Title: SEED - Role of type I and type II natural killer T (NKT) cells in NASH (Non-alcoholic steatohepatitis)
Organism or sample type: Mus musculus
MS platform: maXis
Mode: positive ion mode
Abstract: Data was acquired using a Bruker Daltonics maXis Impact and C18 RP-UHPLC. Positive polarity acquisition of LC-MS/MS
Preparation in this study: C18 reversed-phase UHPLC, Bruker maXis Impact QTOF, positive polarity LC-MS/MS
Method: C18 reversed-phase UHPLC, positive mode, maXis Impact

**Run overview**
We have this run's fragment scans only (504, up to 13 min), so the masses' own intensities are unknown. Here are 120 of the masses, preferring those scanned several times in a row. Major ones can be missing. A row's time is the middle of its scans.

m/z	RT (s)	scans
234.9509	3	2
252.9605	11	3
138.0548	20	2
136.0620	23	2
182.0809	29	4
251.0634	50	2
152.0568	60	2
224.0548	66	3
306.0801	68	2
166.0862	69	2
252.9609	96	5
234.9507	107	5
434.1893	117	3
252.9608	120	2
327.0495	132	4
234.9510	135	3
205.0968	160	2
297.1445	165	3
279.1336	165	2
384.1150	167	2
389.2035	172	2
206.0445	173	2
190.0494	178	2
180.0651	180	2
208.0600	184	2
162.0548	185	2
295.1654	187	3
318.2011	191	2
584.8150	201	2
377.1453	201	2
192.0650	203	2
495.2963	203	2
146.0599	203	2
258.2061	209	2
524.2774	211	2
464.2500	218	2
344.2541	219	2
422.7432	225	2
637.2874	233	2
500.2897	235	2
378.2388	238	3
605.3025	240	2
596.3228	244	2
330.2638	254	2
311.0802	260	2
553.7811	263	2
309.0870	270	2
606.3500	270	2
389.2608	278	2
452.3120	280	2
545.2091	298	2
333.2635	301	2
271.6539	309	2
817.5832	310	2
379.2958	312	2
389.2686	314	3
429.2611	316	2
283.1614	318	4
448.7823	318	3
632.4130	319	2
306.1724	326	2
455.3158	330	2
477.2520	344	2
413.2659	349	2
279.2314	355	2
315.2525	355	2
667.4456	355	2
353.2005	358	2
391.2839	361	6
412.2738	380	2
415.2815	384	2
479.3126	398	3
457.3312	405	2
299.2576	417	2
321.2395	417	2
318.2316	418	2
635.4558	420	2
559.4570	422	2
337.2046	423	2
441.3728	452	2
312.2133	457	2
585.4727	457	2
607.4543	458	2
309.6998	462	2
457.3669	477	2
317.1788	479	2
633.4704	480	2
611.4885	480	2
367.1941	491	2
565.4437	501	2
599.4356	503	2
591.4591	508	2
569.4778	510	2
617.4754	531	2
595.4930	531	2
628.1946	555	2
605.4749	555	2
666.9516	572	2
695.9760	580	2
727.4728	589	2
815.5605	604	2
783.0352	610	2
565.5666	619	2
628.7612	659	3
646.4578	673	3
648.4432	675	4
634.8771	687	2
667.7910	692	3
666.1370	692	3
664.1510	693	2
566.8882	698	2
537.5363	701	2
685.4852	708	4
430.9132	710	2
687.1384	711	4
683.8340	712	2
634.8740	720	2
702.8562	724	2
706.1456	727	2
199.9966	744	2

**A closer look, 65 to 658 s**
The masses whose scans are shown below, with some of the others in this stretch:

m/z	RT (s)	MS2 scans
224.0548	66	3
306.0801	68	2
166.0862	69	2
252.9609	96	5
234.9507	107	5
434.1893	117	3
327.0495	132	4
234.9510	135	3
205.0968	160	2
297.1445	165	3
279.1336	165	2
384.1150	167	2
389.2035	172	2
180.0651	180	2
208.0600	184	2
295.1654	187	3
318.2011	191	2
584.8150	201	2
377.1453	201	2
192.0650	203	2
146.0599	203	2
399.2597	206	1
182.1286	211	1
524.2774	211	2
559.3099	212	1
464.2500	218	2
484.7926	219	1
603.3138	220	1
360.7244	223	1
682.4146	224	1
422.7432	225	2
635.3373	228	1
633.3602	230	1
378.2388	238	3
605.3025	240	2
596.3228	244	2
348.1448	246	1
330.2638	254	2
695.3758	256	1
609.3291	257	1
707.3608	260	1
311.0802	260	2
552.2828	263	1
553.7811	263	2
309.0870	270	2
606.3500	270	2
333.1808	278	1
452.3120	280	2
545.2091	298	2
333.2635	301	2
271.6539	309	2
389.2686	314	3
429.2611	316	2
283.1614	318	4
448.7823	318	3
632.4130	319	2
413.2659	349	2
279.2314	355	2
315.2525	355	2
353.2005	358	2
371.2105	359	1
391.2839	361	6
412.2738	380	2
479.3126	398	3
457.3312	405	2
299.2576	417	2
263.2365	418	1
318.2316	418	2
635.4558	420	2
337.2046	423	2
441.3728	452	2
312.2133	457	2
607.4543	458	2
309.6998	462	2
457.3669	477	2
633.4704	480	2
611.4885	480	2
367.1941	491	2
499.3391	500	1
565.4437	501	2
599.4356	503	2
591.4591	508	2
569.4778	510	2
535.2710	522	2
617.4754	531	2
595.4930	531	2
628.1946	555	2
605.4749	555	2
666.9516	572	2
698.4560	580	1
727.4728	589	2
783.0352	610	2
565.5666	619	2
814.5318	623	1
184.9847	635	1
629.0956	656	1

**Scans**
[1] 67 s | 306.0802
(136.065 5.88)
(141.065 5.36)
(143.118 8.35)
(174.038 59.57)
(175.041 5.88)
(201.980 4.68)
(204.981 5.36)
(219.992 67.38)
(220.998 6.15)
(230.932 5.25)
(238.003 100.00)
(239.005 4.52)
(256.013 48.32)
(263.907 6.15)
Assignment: Ion formula C10H13N5NaO5+; adduct and structure open. This ion alone may not settle the call. Some main peaks are unassigned, so the spectrum may be mixed.

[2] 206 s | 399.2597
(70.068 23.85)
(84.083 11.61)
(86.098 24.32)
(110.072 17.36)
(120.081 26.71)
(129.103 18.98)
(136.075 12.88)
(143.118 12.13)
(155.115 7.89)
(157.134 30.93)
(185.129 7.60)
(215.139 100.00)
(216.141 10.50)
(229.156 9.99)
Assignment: Likely formula C19H34N4O5 ([M+H]+, ion C19H35N4O5+). Likely class: Polypeptides.
Assigned peaks:
110.072 C5H8N3+
120.081 C8H10N+
129.103 C6H13N2O+
136.075 C8H10NO+
143.118 C7H15N2O+
157.134 C8H17N2O+
185.129 C9H17N2O2+
215.139 C10H19N2O3+ (loss of C9H16N2O2)
Structure candidates for C19H34N4O5 [M+H]+, most likely first:
CCC(C)C(NC(=O)C(C)N)C(=O)N1CCCC1C(=O)NC(C(=O)O)C(C)C (in silico), p=0.07
CC(C)CC(NC(=O)C(C)N)C(=O)N1CCCC1C(=O)NC(C(=O)O)C(C)C (in silico), p=0.06
CC(C)CC(N)C(=O)NC(C)C(=O)N1CCCC1C(=O)NC(C(=O)O)C(C)C (in silico), p=0.03
not listed, p=0.84

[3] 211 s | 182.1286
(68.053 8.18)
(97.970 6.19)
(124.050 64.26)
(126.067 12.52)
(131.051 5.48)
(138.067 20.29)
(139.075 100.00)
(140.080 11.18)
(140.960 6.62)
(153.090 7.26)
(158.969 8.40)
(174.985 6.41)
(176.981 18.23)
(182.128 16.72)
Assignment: Best ion formula, uncertain: C9H16N3O+. This spectrum alone may not be enough to confirm it.
Assigned peaks:
124.050 C5H6N3O+ (loss of C4H10)
138.067 C6H8N3O+ (loss of C3H8)
139.075 C6H9N3O+•
182.128 C9H16N3O+ precursor

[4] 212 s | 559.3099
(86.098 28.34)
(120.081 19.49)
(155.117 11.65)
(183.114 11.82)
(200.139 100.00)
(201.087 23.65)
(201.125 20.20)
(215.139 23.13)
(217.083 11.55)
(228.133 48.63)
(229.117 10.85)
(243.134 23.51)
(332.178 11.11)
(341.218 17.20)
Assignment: Likely formula C24H42N6O9 ([M+H]+, ion C24H43N6O9+).
Assigned peaks:
120.081 C8H10N+
200.139 C9H18N3O2+
201.087 C8H13N2O4+
215.139 C10H19N2O3+
217.083 C9H9N6O+
228.133 C8H16N6O2+•
243.134 C11H19N2O4+
332.178 C9H26N5O8+

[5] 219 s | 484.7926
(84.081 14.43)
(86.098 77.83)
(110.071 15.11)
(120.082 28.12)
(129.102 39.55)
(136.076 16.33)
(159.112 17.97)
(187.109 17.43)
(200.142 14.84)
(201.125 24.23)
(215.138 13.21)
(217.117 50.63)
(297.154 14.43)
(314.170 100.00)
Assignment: Low-mass fragments fit 136.076 C8H10NO+, 129.102 C6H13N2O+, 110.071 C5H8N3+, 84.081 C5H10N+. Commonly read as 136.076 (tyrosine immonium), 110.071 (histidine immonium), though other structures fit.

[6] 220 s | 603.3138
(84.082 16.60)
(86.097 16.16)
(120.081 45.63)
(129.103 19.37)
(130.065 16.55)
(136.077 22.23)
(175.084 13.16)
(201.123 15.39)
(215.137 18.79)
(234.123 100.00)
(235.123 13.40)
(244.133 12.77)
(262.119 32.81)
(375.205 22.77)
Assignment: Low-mass fragments fit 130.065 C9H8N+, 129.103 C6H13N2O+, 120.081 C8H10N+, 86.097 C5H12N+. Commonly read as 130.065 (indole methylene), 120.081 (phenylalanine immonium), 86.097 (leucine or isoleucine immonium), though other structures fit.

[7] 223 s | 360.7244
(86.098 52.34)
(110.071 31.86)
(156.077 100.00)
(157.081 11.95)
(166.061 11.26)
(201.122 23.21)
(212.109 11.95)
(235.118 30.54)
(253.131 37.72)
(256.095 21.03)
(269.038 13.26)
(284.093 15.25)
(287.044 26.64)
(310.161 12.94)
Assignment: Low-mass fragments fit 156.077 C6H10N3O2+, 110.071 C5H8N3+. Commonly read as 110.071 (histidine immonium), though other structures fit.

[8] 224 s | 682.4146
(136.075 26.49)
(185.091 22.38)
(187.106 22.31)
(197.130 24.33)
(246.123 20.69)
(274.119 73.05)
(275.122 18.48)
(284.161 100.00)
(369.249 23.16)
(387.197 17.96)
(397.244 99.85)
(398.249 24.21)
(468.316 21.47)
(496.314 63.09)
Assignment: Likely formula C32H55N7O9 ([M+H]+, ion C32H56N7O9+). Likely class: Polypeptides.
Assigned peaks:
136.075 C8H10NO+
185.091 C8H13N2O3+
246.123 C13H16N3O2+
274.119 C14H16N3O3+
496.314 C24H42N5O6+ (loss of C8H14N2O3)

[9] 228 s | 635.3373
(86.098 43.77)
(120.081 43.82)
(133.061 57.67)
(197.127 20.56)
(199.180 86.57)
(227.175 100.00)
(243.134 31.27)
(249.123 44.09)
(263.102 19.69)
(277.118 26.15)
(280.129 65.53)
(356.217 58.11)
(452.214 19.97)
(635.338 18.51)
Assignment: Likely formula C30H46N6O9 ([M+H]+, ion C30H47N6O9+).
Assigned peaks:
120.081 C8H10N+
133.061 C4H9N2O3+
197.127 C8H15N5O+•
199.180 C11H23N2O+
227.175 C12H23N2O2+
243.134 C11H19N2O4+
249.123 C13H17N2O3+
263.102 C13H15N2O4+
277.118 C14H17N2O4+
280.129 C13H18N3O4+
452.214 C20H30N5O7+ (loss of C10H17NO2)
635.338 C30H47N6O9+ precursor

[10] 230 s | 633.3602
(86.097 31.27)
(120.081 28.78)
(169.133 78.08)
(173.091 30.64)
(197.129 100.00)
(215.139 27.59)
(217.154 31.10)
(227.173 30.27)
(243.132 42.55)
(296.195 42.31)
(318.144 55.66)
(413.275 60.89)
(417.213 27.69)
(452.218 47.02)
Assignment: Likely formula C31H48N6O8 ([M+H]+, ion C31H49N6O8+). Likely class: Polypeptides.
Assigned peaks:
86.097 C5H12N+
120.081 C8H10N+
169.133 C9H17N2O+
197.129 C10H17N2O2+
215.139 C10H19N2O3+
217.154 C10H21N2O3+
243.132 C9H17N5O3+•
318.144 C16H20N3O4+
413.275 C20H37N4O5+
417.213 C21H29N4O5+
Structure candidates for C31H48N6O8 [M+H]+, most likely first:
CC(C)C(NC(=O)C(NC(=O)C(NC(=O)C1CCCN1C(=O)C(Cc1ccc(O)cc1)NC(=O)CN)C(C)C)C(C)C)C(=O)O (in silico), p=0.20
not listed, p=0.80

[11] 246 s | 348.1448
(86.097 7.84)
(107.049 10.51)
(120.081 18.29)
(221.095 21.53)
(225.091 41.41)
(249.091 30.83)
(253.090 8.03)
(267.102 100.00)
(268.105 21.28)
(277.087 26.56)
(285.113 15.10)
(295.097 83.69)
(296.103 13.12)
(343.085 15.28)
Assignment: Likely formula C18H18O6 ([M+NH4]+, ion C18H22NO6+).
Assigned peaks:
107.049 C7H7O+
225.091 C15H13O2+ (loss of C3H9NO4)
249.091 C17H13O2+
267.102 C17H15O3+
277.087 C18H13O3+
285.113 C17H17O4+ (loss of CH5NO2)
295.097 C18H15O4+ (loss of 2 H2O + NH3)
296.103 C18H16O4+•

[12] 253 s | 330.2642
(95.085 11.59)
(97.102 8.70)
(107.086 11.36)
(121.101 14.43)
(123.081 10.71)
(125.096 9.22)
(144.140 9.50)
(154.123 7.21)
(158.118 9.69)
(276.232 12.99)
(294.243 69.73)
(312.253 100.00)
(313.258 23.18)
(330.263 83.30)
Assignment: Likely formula C18H35NO4 ([M+H]+, ion C18H36NO4+).
Assigned peaks:
95.085 C7H11+
97.102 C7H13+
107.086 C8H11+
121.101 C9H13+
123.081 C8H11O+
125.096 C8H13O+
154.123 C9H16NO+ (loss of C9H20O3)
158.118 C8H16NO2+ (loss of C10H20O2)
276.232 C18H30NO+ (loss of 3 H2O)
294.243 C18H32NO2+ (loss of 2 H2O)
312.253 C18H34NO3+ (loss of H2O)
330.263 C18H36NO4+ precursor

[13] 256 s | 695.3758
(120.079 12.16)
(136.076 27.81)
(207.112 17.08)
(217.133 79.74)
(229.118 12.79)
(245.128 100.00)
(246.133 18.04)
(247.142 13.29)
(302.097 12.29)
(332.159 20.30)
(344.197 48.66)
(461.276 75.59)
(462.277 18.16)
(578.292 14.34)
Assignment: Likely formula C36H50N6O8 ([M+H]+, ion C36H51N6O8+). Likely class: Polypeptides.
Assigned peaks:
136.076 C8H10NO+
207.112 C11H15N2O2+
217.133 C13H17N2O+
229.118 C10H17N2O4+
302.097 C23H12N+
344.197 C19H26N3O3+
461.276 C24H37N4O5+
578.292 C35H38N4O4+•
Structure candidates for C36H50N6O8 [M+H]+, most likely first:
CC(NC(=O)C(N)Cc1ccc(O)cc1)C(=O)N1CCCC1C(=O)NC(Cc1ccccc1)C(=O)NC(C(=O)NC(C(=O)O)C(C)C)C(C)C (in silico), p=0.22
not listed, p=0.78

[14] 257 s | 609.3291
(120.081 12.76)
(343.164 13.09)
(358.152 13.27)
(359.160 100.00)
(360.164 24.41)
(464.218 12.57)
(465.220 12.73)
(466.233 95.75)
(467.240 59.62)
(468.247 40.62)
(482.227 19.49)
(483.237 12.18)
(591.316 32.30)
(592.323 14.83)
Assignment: Likely formula C33H44N4O7 ([M+H]+, ion C33H45N4O7+).
Assigned peaks:
120.081 C8H10N+
343.164 C19H23N2O4+
358.152 C19H22N2O5+•
359.160 C19H23N2O5+
464.218 C26H30N3O5+ (loss of C7H15NO2)
466.233 C26H32N3O5+ (loss of C7H13NO2)
467.240 C26H33N3O5+•
482.227 C26H32N3O6+ (loss of C7H13NO)
483.237 C28H35O7+ (loss of C5H10N4)
591.316 C33H43N4O6+ (loss of H2O)

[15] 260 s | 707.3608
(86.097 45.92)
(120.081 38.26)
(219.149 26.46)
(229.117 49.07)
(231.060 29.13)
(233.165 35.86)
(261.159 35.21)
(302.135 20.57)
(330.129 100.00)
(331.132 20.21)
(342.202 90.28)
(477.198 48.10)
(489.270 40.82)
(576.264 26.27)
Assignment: Likely formula C33H50N6O11 ([M+H]+, ion C33H51N6O11+).
Assigned peaks:
86.097 C5H12N+
120.081 C8H10N+
219.149 C13H19N2O+
229.117 C8H15N5O3+•
233.165 C14H21N2O+
302.135 C12H20N3O6+
342.202 C16H28N3O5+
477.198 C22H29N4O8+

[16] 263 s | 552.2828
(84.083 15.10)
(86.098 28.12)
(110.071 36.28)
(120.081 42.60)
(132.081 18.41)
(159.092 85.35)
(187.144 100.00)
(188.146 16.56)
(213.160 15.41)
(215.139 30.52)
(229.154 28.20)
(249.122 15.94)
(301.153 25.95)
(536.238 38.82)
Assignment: Low-mass fragments fit 159.092 C10H11N2+, 132.081 C9H10N+, 120.081 C8H10N+, 110.071 C5H8N3+. Commonly read as 159.092 (tryptophan immonium), 120.081 (phenylalanine immonium), 110.071 (histidine immonium), though other structures fit.

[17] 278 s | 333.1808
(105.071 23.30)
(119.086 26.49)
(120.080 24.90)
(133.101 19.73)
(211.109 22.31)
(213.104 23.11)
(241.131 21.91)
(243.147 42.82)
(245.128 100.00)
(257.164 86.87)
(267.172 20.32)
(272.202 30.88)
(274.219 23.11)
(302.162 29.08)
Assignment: Best ion formula, uncertain: C18H25N2O4+.
Assigned peaks:
105.071 C8H9+
119.086 C9H11+
120.080 C8H10N+
133.101 C10H13+
241.131 C12H19NO4+•
245.128 C14H17N2O2+ (loss of C4H8O2)
257.164 C16H21N2O+ (loss of C2H4O3)
302.162 C17H22N2O3+•

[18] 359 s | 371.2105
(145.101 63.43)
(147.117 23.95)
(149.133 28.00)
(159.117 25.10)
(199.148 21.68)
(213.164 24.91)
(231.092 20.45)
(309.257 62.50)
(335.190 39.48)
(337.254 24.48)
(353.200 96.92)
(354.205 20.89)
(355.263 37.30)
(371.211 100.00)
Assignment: Mass differences fit H2O to 353.200, 2 H2O to 335.190. Low-mass fragments fit 159.117 C12H15+, 149.133 C11H17+, 147.117 C11H15+, 145.101 C11H13+.

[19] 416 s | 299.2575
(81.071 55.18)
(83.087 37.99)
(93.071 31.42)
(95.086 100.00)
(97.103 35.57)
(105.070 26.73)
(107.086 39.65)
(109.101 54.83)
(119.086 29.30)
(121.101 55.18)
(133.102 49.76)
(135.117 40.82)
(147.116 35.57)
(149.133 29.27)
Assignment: Tentatively the lipid FA 18:1;O (C18H34O3, [M+H]+).
Assigned peaks:
81.071 C6H9+
95.086 C7H11+
105.070 C8H9+
107.086 C8H11+
109.101 C8H13+ (loss of C10H22O3)
119.086 C9H11+
121.101 C9H13+
133.102 C10H13+
135.117 C10H15+
147.116 C11H15+
149.133 C11H17+

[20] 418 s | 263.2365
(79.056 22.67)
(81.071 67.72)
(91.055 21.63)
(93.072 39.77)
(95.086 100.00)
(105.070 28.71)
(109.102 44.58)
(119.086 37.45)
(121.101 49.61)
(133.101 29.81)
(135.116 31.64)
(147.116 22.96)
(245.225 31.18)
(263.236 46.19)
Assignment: Comes out with scan 19, and together they fit one molecule, C18H34O3, as [M+H]+ there and [M+H-2H2O]+ here. So this ion is probably C18H31O+.
Assigned peaks:
81.071 C6H9+ (loss of C12H22O)
91.055 C7H7+ (loss of C11H24O)
95.086 C7H11+ (loss of C11H20O)
105.070 C8H9+ (loss of C10H22O)
109.102 C8H13+ (loss of C10H18O)
119.086 C9H11+ (loss of C9H20O)
121.101 C9H13+ (loss of C9H18O)
133.101 C10H13+ (loss of C8H18O)
135.116 C10H15+ (loss of C8H16O)
245.225 C18H29+ (loss of H2O)
263.236 C18H31O+ precursor

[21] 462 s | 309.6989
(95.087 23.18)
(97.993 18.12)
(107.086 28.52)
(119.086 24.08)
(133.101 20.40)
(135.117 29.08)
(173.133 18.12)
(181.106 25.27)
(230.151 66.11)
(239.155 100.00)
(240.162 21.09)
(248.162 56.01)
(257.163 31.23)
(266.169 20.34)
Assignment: No annotation.

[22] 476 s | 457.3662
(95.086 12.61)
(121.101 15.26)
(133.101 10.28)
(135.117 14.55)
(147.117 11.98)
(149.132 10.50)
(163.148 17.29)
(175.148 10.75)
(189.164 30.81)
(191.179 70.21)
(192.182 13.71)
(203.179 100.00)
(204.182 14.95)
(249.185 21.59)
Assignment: Tentatively Oleanolic acid, CC1(C)CCC2(C(=O)O)CCC3(C)C(=CCC4C5(C)CCC(O)C(C)(C)C5CCC43C)C2C1 or a related isomer (C30H48O3, [M+H]+). Likely class: Prenol lipids.
Assigned peaks:
95.086 C7H11+
121.101 C9H13+
133.101 C10H13+
135.117 C10H15+
147.117 C11H15+
149.132 C11H17+
163.148 C12H19+
175.148 C13H19+
189.164 C14H21+
191.179 C14H23+
203.179 C15H23+
249.185 C16H25O2+
Structure candidates for C30H48O3 [M+H]+, most likely first:
Oleanolic acid, CC1(C)CCC2(C(=O)O)CCC3(C)C(=CCC4C5(C)CCC(O)C(C)(C)C5CCC43C)C2C1, p=0.21
Ursolic acid, CC1CCC2(C(=O)O)CCC3(C)C(=CCC4C5(C)CCC(O)C(C)(C)C5CCC43C)C2C1C, p=0.12
Katonic acid, CC1(C(=O)O)CCC2(C)CCC3(C)C(=CCC4C5(C)CCC(O)C(C)(C)C5CCC43C)C2C1, p=0.07
Ursolic acid (Malol), CC1CC(C(=O)O)C2CCC3(C)C(=CCC4C5(C)CCC(O)C(C)(C)C5CCC43C)C2C1C, p=0.05
Oleanolic Acid (Caryophyllin), CC1(C)CC(C(=O)O)C2CCC3(C)C(=CCC4C5(C)CCC(O)C(C)(C)C5CCC43C)C2C1, p=0.05
not listed, p=0.50

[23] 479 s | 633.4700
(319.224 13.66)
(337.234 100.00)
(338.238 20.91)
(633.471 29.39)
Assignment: Likely formula C36H66O7 ([M+Na]+, ion C36H66NaO7+).
Assigned peaks:
319.224 C18H32NaO3+
337.234 C18H34NaO4+
633.471 C36H66NaO7+ precursor
Structure candidates for C36H66O7 [M+Na]+, most likely first:
CCCCCC=CCC(O)C(O)CCCCCCCC(=O)OC(CCCCCCCC(=O)O)C(O)CC=CCCCCC (in silico), p=0.06
CCCCCC=CCC(O)C(O)CCCCCCCC(=O)OC(CC=CCCCCC)C(O)CCCCCCCC(=O)O (in silico), p=0.03
CCCCCCC(O)CC=CCCCCCCC(O)C(=O)OC(CCCCCCC=CCC(O)CCCCCC)C(=O)O (in silico), p=0.03
not listed, p=0.88

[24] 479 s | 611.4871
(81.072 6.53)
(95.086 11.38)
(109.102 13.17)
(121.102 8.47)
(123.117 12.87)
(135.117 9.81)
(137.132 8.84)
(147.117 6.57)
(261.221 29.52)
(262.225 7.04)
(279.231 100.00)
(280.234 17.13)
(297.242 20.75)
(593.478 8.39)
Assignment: Appears at about the same time as scan 23, and together they fit one molecule, C36H66O7, as [M+Na]+ there and [M+H]+ here. The ion is then C36H67O7+.
Assigned peaks:
95.086 C7H11+
109.102 C8H13+
121.102 C9H13+
123.117 C9H15+
135.117 C10H15+
137.132 C10H17+
147.117 C11H15+
261.221 C18H29O+
279.231 C18H31O2+
297.242 C18H33O3+
593.478 C36H65O6+ (loss of H2O)

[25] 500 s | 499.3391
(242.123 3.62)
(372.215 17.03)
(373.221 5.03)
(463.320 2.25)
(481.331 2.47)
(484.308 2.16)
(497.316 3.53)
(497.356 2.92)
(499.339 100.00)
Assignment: Mass differences fit H2O to 481.331, 2 H2O to 463.320.

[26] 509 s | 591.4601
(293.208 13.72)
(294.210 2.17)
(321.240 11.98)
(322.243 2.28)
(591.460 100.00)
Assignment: Best ion formula, uncertain: C34H64NaO6+.
Assigned peaks:
293.208 C16H30NaO3+
321.240 C18H34NaO3+
591.460 C34H64NaO6+ precursor

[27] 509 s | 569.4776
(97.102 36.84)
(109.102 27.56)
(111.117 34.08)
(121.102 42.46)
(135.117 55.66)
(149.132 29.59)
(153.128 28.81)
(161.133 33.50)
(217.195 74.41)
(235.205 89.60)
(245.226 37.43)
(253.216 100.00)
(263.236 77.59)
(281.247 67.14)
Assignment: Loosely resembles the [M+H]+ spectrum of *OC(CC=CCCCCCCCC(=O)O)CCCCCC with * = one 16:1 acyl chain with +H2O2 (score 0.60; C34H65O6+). Ranked ion formulas (unconfirmed): C34H65O6+, score 0.86. The first would be C34H64O6 as [M+H]+. Assuming C34H65O6+: fragments: 281.247 C18H33O2+, 263.236 C18H31O+, 253.216 C16H29O2+, 245.226 C18H29+, 235.205 C16H27O+, 217.195 C16H25+, 161.133 C12H17+, 153.128 C10H17O+, 149.132 C11H17+, 135.117 C10H15+, 121.102 C9H13+, 111.117 C8H15+, 109.102 C8H13+, 97.102 C7H13+.

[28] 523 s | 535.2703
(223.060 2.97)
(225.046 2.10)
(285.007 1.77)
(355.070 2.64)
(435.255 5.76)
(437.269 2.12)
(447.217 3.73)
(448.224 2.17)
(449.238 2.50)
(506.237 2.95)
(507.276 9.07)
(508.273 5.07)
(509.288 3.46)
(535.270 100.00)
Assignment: Reads as siloxane background ion. This scan alone may not settle the call.

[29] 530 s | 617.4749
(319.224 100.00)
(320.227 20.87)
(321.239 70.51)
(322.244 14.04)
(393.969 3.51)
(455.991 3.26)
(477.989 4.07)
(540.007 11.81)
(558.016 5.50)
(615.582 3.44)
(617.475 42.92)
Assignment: Ion formula C36H66NaO6+; adduct and structure open. This ion alone may not settle the call.
Assigned peaks:
319.224 C18H32NaO3+
321.239 C18H34NaO3+
617.475 C36H66NaO6+ precursor

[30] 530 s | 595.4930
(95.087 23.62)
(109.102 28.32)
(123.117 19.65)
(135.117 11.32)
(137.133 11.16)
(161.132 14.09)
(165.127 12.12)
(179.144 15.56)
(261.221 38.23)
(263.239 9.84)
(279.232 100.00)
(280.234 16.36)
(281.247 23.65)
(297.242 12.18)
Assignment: Tentatively the lipid FA 36:3;O4 (C36H66O6, [M+H]+).
Assigned peaks:
95.087 C7H11+
109.102 C8H13+
123.117 C9H15+
135.117 C10H15+
137.133 C10H17+
161.132 C12H17+
165.127 C11H17O+
179.144 C12H19O+
261.221 C18H29O+
279.232 C18H31O2+
281.247 C18H33O2+
297.242 C18H33O3+

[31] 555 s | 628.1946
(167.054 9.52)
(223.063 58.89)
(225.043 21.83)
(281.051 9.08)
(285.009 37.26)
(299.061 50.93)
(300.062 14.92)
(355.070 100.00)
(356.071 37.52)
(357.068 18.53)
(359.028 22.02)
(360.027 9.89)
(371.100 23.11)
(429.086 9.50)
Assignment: Reads as siloxane background ion.

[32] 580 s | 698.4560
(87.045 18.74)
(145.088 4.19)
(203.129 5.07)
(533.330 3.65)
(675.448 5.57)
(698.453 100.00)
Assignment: Reads as siloxane background ion. This scan alone may not settle the call.

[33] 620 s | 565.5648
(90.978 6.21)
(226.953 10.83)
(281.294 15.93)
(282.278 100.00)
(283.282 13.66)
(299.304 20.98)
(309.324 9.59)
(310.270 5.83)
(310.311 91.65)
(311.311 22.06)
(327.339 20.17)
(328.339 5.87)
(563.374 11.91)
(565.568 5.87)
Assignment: Best ion formula, uncertain: C36H73N2O2+. This spectrum alone may not be enough to confirm it.
Assigned peaks:
282.278 C18H36NO+
310.311 C20H40NO+
565.568 C36H73N2O2+ precursor
Structure candidates for C36H72N2O2 [M+H]+, most likely first:
N-[2-(hexadecanoylamino)ethyl]octadecanamide, CCCCCCCCCCCCCCCCCC(=O)NCCNC(=O)CCCCCCCCCCCCCCC, p=0.11
CCCCCCCCCCCCCCCC(=O)NCCN(CC)C(=O)CCCCCCCCCCCCCCC (in silico), p=0.05
not listed, p=0.84

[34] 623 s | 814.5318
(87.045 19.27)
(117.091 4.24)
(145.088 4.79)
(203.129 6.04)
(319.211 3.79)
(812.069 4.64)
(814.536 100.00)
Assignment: Low-mass fragments fit 117.091 C6H13O2+, 87.045 C4H7O2+.

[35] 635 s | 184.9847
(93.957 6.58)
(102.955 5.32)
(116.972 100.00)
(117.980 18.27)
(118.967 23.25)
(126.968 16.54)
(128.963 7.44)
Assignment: Reads as inorganic or metal-containing ion.

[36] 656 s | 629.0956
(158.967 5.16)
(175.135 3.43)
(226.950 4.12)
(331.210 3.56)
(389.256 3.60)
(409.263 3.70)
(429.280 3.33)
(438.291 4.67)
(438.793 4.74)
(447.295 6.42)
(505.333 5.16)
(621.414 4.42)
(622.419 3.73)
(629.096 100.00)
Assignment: Reads as inorganic or metal-containing ion. This scan alone may not settle the call.

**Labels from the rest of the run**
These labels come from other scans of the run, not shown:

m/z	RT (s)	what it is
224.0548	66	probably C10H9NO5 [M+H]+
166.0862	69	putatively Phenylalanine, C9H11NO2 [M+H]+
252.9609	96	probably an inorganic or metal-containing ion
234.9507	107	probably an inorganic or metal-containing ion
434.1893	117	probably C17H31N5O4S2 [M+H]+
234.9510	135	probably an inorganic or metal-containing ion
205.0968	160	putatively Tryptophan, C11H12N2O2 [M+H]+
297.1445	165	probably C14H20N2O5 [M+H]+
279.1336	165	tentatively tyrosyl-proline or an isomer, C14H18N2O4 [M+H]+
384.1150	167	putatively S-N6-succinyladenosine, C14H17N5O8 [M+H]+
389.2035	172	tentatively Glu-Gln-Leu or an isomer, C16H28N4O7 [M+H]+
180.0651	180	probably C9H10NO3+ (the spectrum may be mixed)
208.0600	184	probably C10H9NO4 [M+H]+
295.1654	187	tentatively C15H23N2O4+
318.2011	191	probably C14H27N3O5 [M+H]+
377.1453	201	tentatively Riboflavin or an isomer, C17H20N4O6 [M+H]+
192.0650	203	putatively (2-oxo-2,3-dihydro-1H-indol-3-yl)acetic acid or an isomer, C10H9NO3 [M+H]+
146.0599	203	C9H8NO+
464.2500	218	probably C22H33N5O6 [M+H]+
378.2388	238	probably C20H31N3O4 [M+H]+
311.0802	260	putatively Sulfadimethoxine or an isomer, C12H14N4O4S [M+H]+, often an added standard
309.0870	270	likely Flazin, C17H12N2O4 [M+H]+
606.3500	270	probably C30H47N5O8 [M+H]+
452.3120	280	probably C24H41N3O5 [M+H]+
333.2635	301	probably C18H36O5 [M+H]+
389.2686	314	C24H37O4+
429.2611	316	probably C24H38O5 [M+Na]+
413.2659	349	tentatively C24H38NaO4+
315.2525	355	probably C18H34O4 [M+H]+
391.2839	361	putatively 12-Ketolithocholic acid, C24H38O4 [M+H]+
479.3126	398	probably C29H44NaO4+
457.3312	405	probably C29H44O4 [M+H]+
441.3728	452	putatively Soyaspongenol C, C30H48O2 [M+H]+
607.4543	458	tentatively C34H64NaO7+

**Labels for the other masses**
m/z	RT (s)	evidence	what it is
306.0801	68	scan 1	probably C10H13N5NaO5+ (the spectrum may be mixed)
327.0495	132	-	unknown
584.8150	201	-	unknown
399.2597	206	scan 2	probably C19H34N4O5 [M+H]+
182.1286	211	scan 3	tentatively C9H16N3O+
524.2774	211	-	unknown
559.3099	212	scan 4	probably C24H42N6O9 [M+H]+
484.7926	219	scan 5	unknown
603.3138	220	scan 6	unknown
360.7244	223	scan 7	unknown
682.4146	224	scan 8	probably C32H55N7O9 [M+H]+
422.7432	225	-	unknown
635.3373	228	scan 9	probably C30H46N6O9 [M+H]+
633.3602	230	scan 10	probably C31H48N6O8 [M+H]+
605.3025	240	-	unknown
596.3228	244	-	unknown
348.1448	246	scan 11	probably C18H18O6 [M+NH4]+
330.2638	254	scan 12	probably C18H35NO4 [M+H]+
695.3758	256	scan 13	probably C36H50N6O8 [M+H]+
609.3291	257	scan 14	probably C33H44N4O7 [M+H]+
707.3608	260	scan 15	probably C33H50N6O11 [M+H]+
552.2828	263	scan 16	unknown
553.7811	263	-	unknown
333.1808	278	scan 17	tentatively C18H25N2O4+
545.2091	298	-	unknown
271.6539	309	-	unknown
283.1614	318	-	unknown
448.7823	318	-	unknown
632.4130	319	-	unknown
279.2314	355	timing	probably [M+H-2H2O]+ of the molecule that gives 315.2525 (C18H34O4)
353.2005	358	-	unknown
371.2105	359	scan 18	unknown
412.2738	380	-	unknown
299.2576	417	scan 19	tentatively FA 18:1;O, C18H34O3 [M+H]+
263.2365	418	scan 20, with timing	probably [M+H-2H2O]+ of the molecule that gives 299.2576 (tentatively FA 18:1;O)
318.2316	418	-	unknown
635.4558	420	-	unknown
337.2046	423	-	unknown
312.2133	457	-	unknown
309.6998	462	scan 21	unknown
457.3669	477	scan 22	tentatively Oleanolic acid or an isomer, C30H48O3 [M+H]+
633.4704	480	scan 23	probably C36H66O7 [M+Na]+
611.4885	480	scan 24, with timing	probably [M+H]+ of the molecule that gives 633.4704 (C36H66O7)
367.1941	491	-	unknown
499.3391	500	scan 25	unknown
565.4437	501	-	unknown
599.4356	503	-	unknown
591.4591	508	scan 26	tentatively C34H64NaO6+
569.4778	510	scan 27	unknown
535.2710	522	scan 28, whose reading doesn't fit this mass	unknown
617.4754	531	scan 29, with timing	probably [M+Na]+ of the molecule that gives 595.4930 (tentatively FA 36:3;O4)
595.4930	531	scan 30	tentatively FA 36:3;O4, C36H66O6 [M+H]+
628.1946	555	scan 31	probably a siloxane background ion
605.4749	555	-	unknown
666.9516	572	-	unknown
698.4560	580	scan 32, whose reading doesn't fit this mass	unknown
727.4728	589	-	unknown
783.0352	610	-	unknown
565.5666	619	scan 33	tentatively C36H73N2O2+
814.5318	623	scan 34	unknown
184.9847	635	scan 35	probably an inorganic or metal-containing ion
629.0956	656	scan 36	probably an inorganic or metal-containing ion

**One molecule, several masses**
- At 355 s, 2 masses probably come from one molecule, C18H34O4: 315.2525 [M+H]+ and 279.2314 [M+H-2H2O]+.
- At 417 s, 2 masses probably come from one molecule, tentatively FA 18:1;O (C18H34O3): 299.2576 [M+H]+ and 263.2365 [M+H-2H2O]+.
- At 480 s, 2 masses probably come from one molecule, C36H66O7: 633.4704 [M+Na]+ and 611.4885 [M+H]+.
- At 531 s, 2 masses probably come from one molecule, tentatively FA 36:3;O4 (C36H66O6): 595.4930 [M+H]+ and 617.4754 [M+Na]+.